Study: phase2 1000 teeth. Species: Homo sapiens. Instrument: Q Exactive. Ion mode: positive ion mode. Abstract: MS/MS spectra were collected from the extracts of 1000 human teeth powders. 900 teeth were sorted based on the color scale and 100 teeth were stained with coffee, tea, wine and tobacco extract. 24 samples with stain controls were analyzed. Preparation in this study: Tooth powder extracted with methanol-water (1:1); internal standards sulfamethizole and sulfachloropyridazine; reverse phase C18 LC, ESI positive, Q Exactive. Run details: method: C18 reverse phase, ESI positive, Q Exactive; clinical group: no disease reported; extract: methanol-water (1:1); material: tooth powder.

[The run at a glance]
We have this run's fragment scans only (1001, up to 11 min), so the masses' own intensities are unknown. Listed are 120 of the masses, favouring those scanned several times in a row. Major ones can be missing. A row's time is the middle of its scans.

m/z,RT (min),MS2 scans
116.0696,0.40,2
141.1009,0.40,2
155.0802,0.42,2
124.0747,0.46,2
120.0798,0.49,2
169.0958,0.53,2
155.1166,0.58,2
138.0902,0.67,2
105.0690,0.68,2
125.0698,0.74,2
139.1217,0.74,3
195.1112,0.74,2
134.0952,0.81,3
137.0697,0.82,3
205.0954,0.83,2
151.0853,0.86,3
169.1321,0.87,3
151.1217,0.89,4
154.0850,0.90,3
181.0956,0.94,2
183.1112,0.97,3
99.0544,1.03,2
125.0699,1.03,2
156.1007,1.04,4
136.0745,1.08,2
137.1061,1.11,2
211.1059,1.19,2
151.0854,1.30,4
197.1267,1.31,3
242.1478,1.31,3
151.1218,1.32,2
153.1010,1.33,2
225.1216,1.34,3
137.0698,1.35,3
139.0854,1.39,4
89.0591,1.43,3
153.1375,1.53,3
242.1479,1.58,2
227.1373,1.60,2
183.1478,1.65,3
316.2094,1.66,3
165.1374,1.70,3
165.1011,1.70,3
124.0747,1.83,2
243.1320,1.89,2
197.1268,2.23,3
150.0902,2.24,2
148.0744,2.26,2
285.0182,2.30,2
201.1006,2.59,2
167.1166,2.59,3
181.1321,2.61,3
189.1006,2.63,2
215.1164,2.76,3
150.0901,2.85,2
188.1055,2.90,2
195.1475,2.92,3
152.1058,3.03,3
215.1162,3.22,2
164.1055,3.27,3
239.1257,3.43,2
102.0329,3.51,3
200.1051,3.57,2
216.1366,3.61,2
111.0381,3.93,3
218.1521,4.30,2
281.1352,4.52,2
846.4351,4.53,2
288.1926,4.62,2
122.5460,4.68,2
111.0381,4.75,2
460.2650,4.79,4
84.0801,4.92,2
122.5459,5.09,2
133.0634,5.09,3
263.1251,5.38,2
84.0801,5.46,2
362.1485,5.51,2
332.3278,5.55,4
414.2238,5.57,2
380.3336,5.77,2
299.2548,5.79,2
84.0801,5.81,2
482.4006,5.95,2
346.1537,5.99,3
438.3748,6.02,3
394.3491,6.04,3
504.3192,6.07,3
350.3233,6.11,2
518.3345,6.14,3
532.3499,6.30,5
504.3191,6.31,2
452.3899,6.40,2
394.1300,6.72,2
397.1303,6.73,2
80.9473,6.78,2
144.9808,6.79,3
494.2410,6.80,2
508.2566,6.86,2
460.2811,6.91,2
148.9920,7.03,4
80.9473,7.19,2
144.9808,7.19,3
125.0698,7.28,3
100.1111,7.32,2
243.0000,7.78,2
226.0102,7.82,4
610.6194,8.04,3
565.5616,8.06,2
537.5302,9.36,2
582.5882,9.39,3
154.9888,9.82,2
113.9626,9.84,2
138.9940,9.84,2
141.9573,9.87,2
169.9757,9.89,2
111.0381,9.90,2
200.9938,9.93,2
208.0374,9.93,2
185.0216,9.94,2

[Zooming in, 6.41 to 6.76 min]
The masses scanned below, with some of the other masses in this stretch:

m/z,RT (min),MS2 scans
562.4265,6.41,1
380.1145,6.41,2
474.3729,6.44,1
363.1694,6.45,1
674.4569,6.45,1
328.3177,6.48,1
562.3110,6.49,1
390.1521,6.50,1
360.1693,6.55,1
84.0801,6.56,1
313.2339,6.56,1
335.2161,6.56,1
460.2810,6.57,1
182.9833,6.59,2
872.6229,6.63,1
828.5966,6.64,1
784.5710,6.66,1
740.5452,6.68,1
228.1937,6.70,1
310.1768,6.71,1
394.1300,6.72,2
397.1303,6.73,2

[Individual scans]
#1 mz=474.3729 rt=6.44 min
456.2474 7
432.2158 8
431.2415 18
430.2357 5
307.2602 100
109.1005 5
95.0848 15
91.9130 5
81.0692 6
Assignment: Tentative composition C26H52NO6+. This scan alone may not settle the call. Much of the strong signal is not assigned to this ion.

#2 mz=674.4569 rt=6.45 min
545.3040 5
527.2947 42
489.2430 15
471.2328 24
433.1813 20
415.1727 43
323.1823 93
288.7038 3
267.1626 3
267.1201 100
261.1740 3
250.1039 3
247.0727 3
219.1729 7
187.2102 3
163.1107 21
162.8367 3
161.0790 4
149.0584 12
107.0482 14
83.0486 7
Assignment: Likely CC(C)(C)c1cc(CCC(=O)OCC(CO)(CO)COC(=O)CCc2cc(C(C)(C)C)c(O)c(C(C)(C)C)c2)cc(C(C)(C)C)c1O (C39H60O8, [M+NH4]+). Likely class: Benzene and substituted derivatives.
Structure candidates for C39H60O8 [M+NH4]+, most likely first:
CC(C)(C)c1cc(CCC(=O)OCC(CO)(CO)COC(=O)CCc2cc(C(C)(C)C)c(O)c(C(C)(C)C)c2)cc(C(C)(C)C)c1O, p=77%
something else, p=23%

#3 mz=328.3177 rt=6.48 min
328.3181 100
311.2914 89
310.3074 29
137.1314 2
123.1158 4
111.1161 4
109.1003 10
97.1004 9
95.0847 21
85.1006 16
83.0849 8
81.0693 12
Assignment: Losses from the precursor: NH3 to 311.2914, H2O to 310.3074. Likely NAE 18:0, CCCCCCCCCCCCCCCCCC(=O)NCCO or a close isomer (C20H41NO2, [M+H]+). Likely class: Organonitrogen compounds.

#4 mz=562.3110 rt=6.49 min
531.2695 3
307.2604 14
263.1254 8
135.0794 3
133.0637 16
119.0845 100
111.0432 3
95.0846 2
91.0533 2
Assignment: By mass alone: 119.0845 C9H11+. Candidate ion formulas, none certain: C34H44NO6+, score 0.79. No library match.

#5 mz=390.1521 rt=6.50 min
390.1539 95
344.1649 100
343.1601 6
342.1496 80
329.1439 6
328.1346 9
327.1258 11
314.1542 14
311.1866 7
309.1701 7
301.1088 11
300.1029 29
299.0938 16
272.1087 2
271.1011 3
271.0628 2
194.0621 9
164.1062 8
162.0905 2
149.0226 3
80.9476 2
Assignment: Losses from the precursor: CH4S to 342.1496. By mass alone: 164.1062 C10H14NO+. Candidate ion formulas, none certain: C21H28NO2S2+, score 0.31. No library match.

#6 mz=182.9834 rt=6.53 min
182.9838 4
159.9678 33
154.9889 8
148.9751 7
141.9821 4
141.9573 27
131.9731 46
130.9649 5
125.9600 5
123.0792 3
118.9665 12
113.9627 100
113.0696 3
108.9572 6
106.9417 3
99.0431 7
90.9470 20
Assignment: Reads as inorganic or metal-containing ion.

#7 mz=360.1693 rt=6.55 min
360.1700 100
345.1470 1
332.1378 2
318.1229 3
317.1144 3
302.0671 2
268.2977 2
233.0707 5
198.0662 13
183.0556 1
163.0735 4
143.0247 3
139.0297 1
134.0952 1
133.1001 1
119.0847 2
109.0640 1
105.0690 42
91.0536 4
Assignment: By mass alone: 119.0847 C9H11+, 105.0690 C8H9+, 91.0536 C7H7+. Candidate ion formulas, none certain: C20H27NO3P+, score 0.54; C21H27ClNO2+, score 0.44. The first would be C20H26NO3P as [M+H]+. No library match.

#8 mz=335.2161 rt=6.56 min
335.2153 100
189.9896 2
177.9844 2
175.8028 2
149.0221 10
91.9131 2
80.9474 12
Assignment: Tentative composition C15H31N2O6+. This scan alone may not settle the call.

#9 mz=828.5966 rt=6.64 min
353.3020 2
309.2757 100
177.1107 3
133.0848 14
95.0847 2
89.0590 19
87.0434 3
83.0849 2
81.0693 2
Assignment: [M+NH4]+ of C42H82O14; a weak lead is CCCCCCCCC=CCCCCCCCC(=O)OCCOCCOCCOCCOCCOCCOCCOCCOCCOCCOCCOCCO or something close to it.

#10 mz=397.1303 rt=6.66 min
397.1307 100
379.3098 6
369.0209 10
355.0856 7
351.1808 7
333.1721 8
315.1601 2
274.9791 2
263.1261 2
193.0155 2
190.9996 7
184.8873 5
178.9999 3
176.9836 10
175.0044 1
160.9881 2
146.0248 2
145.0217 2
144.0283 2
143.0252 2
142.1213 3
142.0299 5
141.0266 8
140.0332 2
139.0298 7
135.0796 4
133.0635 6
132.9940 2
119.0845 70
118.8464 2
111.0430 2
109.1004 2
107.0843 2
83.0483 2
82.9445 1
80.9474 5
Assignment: By mass alone: 135.0796 C9H11O+, 119.0845 C9H11+. Formula: undetermined. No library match.

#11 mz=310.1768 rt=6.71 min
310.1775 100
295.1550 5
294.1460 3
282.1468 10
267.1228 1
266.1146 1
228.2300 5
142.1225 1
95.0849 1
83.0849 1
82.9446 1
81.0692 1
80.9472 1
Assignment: Losses from the precursor: C2H4 to 282.1468. Tentative composition C20H24NO2+.

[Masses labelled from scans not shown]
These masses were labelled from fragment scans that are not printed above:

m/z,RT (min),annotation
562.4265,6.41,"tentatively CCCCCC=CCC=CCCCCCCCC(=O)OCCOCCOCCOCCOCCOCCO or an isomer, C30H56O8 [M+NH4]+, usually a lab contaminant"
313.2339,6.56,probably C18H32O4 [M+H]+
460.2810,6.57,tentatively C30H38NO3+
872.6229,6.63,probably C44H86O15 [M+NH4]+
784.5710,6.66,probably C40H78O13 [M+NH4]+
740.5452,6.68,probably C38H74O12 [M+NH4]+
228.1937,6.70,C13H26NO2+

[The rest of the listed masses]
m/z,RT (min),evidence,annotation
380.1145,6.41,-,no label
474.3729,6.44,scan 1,tentatively C26H52NO6+ (the spectrum may be mixed)
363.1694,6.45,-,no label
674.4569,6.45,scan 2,"likely CC(C)(C)c1cc(CCC(=O)OCC(CO)(CO)COC(=O)CCc2cc(C(C)(C)C)c(O)c(C(C)(C)C)c2)cc(C(C)(C)C)c1O, C39H60O8 [M+NH4]+, usually a lab contaminant"
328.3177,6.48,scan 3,"likely NAE 18:0 or an isomer, C20H41NO2 [M+H]+"
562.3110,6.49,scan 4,no label
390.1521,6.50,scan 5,no label
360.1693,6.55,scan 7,no label
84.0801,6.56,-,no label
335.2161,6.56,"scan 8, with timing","tentatively C15H31N2O6+, though it may just be [M+Na]+ of the molecule that gives 313.2339 (C18H32O4)"
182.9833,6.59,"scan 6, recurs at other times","probably an inorganic or metal-containing ion (perhaps background, or a peak's tail)"
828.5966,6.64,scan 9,"tentatively CCCCCCCCC=CCCCCCCCC(=O)OCCOCCOCCOCCOCCOCCOCCOCCOCCOCCOCCOCCO or an isomer, C42H82O14 [M+NH4]+, usually a lab contaminant"
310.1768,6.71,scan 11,tentatively C20H24NO2+
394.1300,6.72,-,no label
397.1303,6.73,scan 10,no label